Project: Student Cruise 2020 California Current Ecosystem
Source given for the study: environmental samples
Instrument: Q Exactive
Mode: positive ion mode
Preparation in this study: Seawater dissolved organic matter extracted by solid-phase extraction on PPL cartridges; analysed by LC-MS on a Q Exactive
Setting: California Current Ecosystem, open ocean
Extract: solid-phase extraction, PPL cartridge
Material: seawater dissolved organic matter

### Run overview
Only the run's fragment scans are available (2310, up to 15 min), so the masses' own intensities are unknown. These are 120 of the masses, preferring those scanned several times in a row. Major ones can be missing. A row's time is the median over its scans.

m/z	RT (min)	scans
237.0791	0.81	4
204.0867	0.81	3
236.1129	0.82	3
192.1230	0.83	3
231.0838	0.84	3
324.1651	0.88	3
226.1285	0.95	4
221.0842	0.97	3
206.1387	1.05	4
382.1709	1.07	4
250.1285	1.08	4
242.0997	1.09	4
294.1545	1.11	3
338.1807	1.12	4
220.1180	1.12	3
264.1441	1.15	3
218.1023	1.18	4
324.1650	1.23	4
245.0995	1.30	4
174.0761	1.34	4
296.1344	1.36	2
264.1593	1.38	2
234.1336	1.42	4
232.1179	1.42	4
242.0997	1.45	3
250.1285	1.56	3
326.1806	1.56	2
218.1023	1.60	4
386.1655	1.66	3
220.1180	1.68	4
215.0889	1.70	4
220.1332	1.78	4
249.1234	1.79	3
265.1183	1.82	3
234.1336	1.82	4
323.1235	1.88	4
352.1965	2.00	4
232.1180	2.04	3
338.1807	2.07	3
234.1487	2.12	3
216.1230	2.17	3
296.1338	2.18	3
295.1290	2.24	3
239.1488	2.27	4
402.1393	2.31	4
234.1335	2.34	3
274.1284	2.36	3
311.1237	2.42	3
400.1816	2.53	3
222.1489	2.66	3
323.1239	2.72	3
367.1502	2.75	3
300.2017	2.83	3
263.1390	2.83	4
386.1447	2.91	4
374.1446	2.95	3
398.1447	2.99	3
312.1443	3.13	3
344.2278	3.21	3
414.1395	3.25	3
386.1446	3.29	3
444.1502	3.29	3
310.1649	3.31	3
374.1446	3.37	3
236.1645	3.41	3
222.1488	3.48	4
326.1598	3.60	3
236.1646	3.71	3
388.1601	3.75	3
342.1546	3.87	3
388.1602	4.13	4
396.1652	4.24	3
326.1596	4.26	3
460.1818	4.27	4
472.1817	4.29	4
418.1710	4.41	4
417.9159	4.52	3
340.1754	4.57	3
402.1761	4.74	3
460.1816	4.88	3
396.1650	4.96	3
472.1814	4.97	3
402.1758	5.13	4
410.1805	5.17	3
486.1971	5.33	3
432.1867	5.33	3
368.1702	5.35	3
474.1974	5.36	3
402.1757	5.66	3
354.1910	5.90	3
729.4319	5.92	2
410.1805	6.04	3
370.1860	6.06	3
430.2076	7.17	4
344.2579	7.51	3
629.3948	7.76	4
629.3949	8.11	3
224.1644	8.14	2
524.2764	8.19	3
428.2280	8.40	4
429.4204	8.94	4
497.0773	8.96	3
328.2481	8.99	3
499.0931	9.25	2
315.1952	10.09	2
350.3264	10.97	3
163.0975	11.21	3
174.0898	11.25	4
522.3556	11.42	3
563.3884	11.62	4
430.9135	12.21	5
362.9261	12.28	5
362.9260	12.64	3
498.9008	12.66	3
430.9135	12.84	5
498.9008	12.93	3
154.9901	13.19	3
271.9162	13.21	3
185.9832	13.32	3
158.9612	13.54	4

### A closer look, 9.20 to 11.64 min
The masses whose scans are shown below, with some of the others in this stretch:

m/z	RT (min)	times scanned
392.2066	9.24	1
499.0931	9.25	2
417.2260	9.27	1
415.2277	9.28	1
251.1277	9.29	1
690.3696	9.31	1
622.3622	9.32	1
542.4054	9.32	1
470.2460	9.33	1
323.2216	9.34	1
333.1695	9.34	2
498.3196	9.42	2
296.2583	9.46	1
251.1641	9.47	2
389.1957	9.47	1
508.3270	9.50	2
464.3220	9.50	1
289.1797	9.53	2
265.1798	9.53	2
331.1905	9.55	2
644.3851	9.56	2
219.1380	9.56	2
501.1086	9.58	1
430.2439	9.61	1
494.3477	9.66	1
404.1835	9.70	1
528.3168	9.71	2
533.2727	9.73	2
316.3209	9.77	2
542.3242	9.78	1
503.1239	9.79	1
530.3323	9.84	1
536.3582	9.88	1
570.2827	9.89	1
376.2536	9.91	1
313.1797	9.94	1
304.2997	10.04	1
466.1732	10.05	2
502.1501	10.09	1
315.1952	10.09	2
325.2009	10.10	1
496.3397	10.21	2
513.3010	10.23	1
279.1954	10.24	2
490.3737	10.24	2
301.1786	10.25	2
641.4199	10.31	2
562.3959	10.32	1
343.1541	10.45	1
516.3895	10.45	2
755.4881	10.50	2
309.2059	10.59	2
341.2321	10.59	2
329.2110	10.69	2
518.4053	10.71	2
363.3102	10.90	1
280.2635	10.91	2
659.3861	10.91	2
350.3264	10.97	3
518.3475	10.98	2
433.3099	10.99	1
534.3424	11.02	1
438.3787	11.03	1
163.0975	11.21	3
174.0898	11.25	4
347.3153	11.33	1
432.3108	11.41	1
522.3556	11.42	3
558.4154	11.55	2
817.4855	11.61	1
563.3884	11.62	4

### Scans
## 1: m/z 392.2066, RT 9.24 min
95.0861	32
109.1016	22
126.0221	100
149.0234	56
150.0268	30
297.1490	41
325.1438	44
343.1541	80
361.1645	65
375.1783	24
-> Likely formula C21H26O6 ([M+NH4]+, ion C21H30NO6+). (p = 0.91).
Annotated peaks:
- 95.0861 C7H11+
- 109.1016 C8H13+
- 149.0234 C8H5O3+
- 297.1490 C19H21O3+
- 325.1438 C20H21O4+
- 343.1541 C20H23O5+
- 361.1645 C20H25O6+

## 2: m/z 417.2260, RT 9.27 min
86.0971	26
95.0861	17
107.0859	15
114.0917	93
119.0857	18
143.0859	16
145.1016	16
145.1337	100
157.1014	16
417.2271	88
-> Low-mass fragments fit 157.1014 C12H13+, 145.1337 C7H17N2O+, 145.1016 C11H13+, 143.0859 C11H11+, 119.0857 C9H11+, 114.0917 C6H12NO+, 107.0859 C8H11+, 95.0861 C7H11+, 86.0971 C5H12N+. Commonly read as 86.0971 (leucine or isoleucine immonium), though other structures fit.

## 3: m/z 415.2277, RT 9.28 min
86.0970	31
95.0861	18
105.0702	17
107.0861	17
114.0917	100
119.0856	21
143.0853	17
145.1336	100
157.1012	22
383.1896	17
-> Low-mass fragments fit 157.1012 C12H13+, 145.1336 C7H17N2O+, 119.0856 C9H11+, 114.0917 C6H12NO+, 107.0861 C8H11+, 105.0702 C8H9+, 95.0861 C7H11+, 86.0970 C5H12N+. Commonly read as 86.0970 (leucine or isoleucine immonium), though other structures fit.

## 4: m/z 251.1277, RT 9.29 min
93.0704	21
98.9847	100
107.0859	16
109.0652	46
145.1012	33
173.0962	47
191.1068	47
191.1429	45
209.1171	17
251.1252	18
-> Ion formula C14H19O4+; adduct and structure open. (p = 1.00).
Annotated peaks:
- 93.0704 C7H9+
- 107.0859 C8H11+
- 109.0652 C7H9O+
- 145.1012 C11H13+
- 173.0962 C12H13O+
- 191.1068 C12H15O2+
- 209.1171 C12H17O3+

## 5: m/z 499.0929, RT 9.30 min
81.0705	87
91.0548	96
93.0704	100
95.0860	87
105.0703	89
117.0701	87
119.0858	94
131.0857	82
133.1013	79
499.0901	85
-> Level 4: C17H23O17+.
Annotated peaks:
- 81.0705 C6H9+
- 91.0548 C7H7+
- 93.0704 C7H9+
- 95.0860 C7H11+
- 105.0703 C8H9+
- 117.0701 C9H9+
- 119.0858 C9H11+
- 131.0857 C10H11+
- 133.1013 C10H13+
- 499.0901 C17H23O17+ precursor

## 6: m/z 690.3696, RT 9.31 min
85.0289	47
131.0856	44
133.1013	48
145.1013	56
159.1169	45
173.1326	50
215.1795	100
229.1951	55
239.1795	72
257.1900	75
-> Tentative composition C33H56NO14+.
Annotated peaks:
- 85.0289 C4H5O2+
- 131.0856 C10H11+
- 133.1013 C10H13+
- 145.1013 C11H13+
- 159.1169 C12H15+
- 173.1326 C13H17+
- 215.1795 C16H23+
- 229.1951 C17H25+
- 239.1795 C18H23+
- 257.1900 C18H25O+

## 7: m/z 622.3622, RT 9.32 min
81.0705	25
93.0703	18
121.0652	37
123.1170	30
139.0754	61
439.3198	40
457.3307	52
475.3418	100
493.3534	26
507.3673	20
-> Tentative composition C30H56NO10S+. (p = 0.75).
Annotated peaks:
- 81.0705 C6H9+
- 93.0703 C7H9+
- 121.0652 C8H9O+
- 123.1170 C9H15+
- 139.0754 C8H11O2+
- 475.3418 C29H47O5+
- 493.3534 C29H49O6+

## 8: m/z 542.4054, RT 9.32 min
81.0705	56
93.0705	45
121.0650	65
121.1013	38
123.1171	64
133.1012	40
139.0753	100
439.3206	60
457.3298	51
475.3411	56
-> Likely formula C30H52O7 ([M+NH4]+, ion C30H56NO7+). (p = 0.94).
Annotated peaks:
- 81.0705 C6H9+
- 93.0705 C7H9+
- 121.0650 C8H9O+
- 121.1013 C9H13+
- 123.1171 C9H15+
- 133.1012 C10H13+
- 139.0753 C8H11O2+
- 439.3206 C29H43O3+

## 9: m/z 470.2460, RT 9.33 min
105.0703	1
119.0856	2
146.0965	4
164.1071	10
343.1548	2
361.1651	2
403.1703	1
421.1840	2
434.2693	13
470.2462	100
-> Low-mass fragments fit 164.1071 C10H14NO+, 146.0965 C10H12N+, 119.0856 C9H11+, 105.0703 C8H9+.

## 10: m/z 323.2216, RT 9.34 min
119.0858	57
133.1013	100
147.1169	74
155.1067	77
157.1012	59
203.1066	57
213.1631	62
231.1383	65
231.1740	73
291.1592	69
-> Likely formula C19H30O4 ([M+H]+, ion C19H31O4+). (p = 0.85).
Annotated peaks:
- 119.0858 C9H11+
- 133.1013 C10H13+
- 147.1169 C11H15+
- 155.1067 C9H15O2+
- 157.1012 C12H13+

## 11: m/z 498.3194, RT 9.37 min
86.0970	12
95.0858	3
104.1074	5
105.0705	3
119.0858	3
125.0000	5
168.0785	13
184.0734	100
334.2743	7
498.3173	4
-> Likely formula C23H48NO8P ([M+H]+, ion C23H49NO8P+). (p = 0.93). Class: Glycerophospholipids.
Annotated peaks:
- 86.0970 C5H12N+
- 104.1074 C5H14NO+
- 125.0000 C2H6O4P+
- 168.0785 C5H15NO3P+
- 184.0734 C5H15NO4P+
- 334.2743 C21H36NO2+
- 498.3173 C23H49NO8P+ precursor

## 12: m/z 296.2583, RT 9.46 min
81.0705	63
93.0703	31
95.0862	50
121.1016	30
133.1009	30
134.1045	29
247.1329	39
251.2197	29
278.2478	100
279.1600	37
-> A weak lead: SPB 18:3;O2, C18H33NO2, [M+H]+. (p = 0.56).
Annotated peaks:
- 81.0705 C6H9+
- 93.0703 C7H9+
- 95.0862 C7H11+
- 121.1016 C9H13+
- 133.1009 C10H13+
- 278.2478 C18H32NO+

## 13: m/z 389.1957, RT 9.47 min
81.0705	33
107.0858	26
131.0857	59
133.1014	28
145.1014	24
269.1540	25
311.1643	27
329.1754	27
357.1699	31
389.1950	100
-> Ion formula C22H29O6+; adduct and structure open. (p = 0.99).
Annotated peaks:
- 81.0705 C6H9+
- 107.0858 C8H11+
- 131.0857 C10H11+
- 133.1014 C10H13+
- 145.1014 C11H13+
- 269.1540 C18H21O2+
- 311.1643 C20H23O3+
- 329.1754 C20H25O4+
- 357.1699 C21H25O5+
- 389.1950 C22H29O6+ precursor

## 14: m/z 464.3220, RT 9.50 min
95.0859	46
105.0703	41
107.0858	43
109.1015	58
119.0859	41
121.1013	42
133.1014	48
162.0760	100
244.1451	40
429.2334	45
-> Low-mass fragments fit 133.1014 C10H13+, 121.1013 C9H13+, 119.0859 C9H11+, 109.1015 C8H13+, 107.0858 C8H11+, 105.0703 C8H9+, 95.0859 C7H11+. Ranked ion formulas (unconfirmed): C23H46NO8+, score 0.40.

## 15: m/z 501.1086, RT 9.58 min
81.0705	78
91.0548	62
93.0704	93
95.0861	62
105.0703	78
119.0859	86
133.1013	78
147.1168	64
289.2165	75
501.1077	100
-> Precursor ion composition C17H25O17+; no structure assigned.
Annotated peaks:
- 81.0705 C6H9+
- 91.0548 C7H7+
- 93.0704 C7H9+
- 95.0861 C7H11+
- 105.0703 C8H9+
- 119.0859 C9H11+
- 133.1013 C10H13+
- 147.1168 C11H15+
- 501.1077 C17H25O17+ precursor

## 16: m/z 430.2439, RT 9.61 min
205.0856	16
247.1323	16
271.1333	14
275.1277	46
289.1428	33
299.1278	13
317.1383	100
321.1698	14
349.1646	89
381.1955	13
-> Likely formula C21H32O8 ([M+NH4]+, ion C21H36NO8+). (p = 0.93).
Annotated peaks:
- 205.0856 C12H13O3+
- 299.1278 C18H19O4+
- 317.1383 C18H21O5+
- 321.1698 C18H25O5+
- 349.1646 C19H25O6+

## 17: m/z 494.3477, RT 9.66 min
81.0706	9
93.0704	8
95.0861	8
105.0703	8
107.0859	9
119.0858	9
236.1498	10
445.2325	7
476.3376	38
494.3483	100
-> lyso-DGTS or lyso-DGTA betaine lipid; LDGTS 18:4; C28H47NO6; [M+H]+.
Annotated peaks:
- 81.0706 C6H9+
- 93.0704 C7H9+
- 95.0861 C7H11+
- 105.0703 C8H9+
- 107.0859 C8H11+
- 119.0858 C9H11+
- 236.1498 C10H22NO5+
- 476.3376 C28H46NO5+
- 494.3483 C28H48NO6+ precursor

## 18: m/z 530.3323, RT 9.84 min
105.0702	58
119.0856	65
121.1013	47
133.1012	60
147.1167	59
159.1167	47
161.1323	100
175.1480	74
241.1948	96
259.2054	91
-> Likely formula C27H44O9 ([M+NH4]+, ion C27H48NO9+). (p = 0.97).
Annotated peaks:
- 105.0702 C8H9+
- 119.0856 C9H11+
- 121.1013 C9H13+
- 133.1012 C10H13+
- 147.1167 C11H15+
- 159.1167 C12H15+
- 161.1323 C12H17+
- 175.1480 C13H19+
- 241.1948 C18H25+

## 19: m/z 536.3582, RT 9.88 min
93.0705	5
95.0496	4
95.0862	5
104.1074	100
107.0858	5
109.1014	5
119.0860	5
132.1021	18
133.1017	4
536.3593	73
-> Ion formula C30H50NO7+; adduct and structure open. (p = 0.99).
Annotated peaks:
- 93.0705 C7H9+
- 95.0862 C7H11+
- 104.1074 C5H14NO+
- 107.0858 C8H11+
- 109.1014 C8H13+
- 119.0860 C9H11+
- 132.1021 C6H14NO2+
- 536.3593 C30H50NO7+ precursor

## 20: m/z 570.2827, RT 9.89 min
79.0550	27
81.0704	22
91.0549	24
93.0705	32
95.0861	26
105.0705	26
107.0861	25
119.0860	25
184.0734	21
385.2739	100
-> Level 3: C28H44NO9P | [M+H]+ | LPS 22:6 or isomer. The chain is known only by its carbons and double bonds. Belongs to lysophosphatidylserine.
Annotated peaks:
- 91.0549 C7H7+
- 93.0705 C7H9+
- 95.0861 C7H11+
- 105.0705 C8H9+
- 107.0861 C8H11+
- 119.0860 C9H11+

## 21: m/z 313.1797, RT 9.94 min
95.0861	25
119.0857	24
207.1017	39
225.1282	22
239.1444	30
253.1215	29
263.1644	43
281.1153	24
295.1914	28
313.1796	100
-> Ion formula C20H25O3+; adduct and structure open. (p = 1.00).
Annotated peaks:
- 95.0861 C7H11+
- 119.0857 C9H11+
- 207.1017 C12H15O3+
- 225.1282 C16H17O+
- 239.1444 C17H19O+
- 263.1644 C16H23O3+
- 313.1796 C20H25O3+ precursor

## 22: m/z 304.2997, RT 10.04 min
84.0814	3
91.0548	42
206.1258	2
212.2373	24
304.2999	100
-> Ion formula C21H38N+; adduct and structure open. (p = 1.00). Class: Benzene and substituted derivatives.
Annotated peaks:
- 84.0814 C5H10N+
- 91.0548 C7H7+
- 212.2373 C14H30N+
- 304.2999 C21H38N+ precursor

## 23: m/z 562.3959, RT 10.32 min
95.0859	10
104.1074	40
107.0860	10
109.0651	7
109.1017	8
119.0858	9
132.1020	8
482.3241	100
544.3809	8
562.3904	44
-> Low-mass fragments fit 132.1020 C6H14NO2+, 119.0858 C9H11+, 109.1017 C8H13+, 109.0651 C7H9O+, 107.0860 C8H11+, 104.1074 C5H14NO+, 95.0859 C7H11+. Commonly read as 104.1074 (choline), though other structures fit. Ranked ion formulas (unconfirmed): C29H56NO9+, score 0.38.

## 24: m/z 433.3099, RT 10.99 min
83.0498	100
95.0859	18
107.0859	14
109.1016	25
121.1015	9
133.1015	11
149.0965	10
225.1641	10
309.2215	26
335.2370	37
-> Tentative composition C30H41O2+. (p = 0.60).
Annotated peaks:
- 83.0498 C5H7O+
- 95.0859 C7H11+
- 107.0859 C8H11+
- 109.1016 C8H13+
- 121.1015 C9H13+
- 133.1015 C10H13+
- 149.0965 C10H13O+
- 225.1641 C17H21+
- 309.2215 C22H29O+
- 335.2370 C24H31O+

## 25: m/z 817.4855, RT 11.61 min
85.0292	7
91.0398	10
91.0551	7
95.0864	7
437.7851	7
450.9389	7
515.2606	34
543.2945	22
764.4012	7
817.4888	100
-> Low-mass fragments fit 85.0292 C4H5O2+.

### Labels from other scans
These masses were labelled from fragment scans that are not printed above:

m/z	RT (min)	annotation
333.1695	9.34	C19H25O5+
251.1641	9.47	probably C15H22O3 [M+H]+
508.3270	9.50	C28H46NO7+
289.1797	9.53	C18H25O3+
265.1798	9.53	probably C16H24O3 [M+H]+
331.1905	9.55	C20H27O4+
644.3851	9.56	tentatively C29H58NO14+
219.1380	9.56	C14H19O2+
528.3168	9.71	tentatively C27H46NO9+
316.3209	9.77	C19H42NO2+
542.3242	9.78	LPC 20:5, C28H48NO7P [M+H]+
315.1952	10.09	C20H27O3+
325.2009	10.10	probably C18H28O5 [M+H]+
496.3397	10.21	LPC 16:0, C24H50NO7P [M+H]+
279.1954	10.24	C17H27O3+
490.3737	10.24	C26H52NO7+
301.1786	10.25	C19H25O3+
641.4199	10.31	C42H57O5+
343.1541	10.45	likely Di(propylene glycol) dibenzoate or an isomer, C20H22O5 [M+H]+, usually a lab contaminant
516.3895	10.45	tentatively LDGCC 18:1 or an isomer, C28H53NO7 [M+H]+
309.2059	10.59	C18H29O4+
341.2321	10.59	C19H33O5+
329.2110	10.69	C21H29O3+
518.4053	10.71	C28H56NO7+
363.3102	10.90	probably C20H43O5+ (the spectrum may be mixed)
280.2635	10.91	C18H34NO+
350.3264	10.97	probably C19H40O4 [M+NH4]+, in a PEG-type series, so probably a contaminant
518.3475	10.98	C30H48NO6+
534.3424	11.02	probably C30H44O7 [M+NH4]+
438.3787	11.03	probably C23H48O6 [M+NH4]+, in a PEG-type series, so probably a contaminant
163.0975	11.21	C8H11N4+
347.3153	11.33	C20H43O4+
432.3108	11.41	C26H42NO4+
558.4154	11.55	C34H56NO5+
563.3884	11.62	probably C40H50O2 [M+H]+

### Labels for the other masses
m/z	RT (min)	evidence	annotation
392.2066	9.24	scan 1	probably C21H26O6 [M+NH4]+
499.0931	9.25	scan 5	C17H23O17+
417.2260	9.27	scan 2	unassigned
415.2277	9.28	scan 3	unassigned
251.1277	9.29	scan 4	C14H19O4+
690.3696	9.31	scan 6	tentatively C33H56NO14+
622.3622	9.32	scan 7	tentatively C30H56NO10S+
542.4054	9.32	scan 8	probably C30H52O7 [M+NH4]+
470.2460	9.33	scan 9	unassigned
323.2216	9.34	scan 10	probably C19H30O4 [M+H]+
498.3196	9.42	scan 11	probably C23H48NO8P [M+H]+
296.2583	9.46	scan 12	tentatively SPB 18:3;O2, C18H33NO2 [M+H]+
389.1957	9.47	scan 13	C22H29O6+
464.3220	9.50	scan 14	unassigned
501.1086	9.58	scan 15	C17H25O17+
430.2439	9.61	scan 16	probably C21H32O8 [M+NH4]+
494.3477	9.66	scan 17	LDGTS 18:4, C28H47NO6 [M+H]+
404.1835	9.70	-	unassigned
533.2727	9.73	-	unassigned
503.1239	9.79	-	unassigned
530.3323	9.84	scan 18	probably C27H44O9 [M+NH4]+
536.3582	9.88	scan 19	C30H50NO7+
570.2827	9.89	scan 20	tentatively LPS 22:6 or an isomer, C28H44NO9P [M+H]+
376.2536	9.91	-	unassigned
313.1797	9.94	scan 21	C20H25O3+
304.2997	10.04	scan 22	C21H38N+
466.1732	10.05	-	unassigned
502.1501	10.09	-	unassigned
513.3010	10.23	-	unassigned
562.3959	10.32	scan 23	unassigned
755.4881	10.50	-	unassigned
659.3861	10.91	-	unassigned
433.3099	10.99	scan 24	tentatively C30H41O2+
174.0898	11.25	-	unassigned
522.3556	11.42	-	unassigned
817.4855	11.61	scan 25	unassigned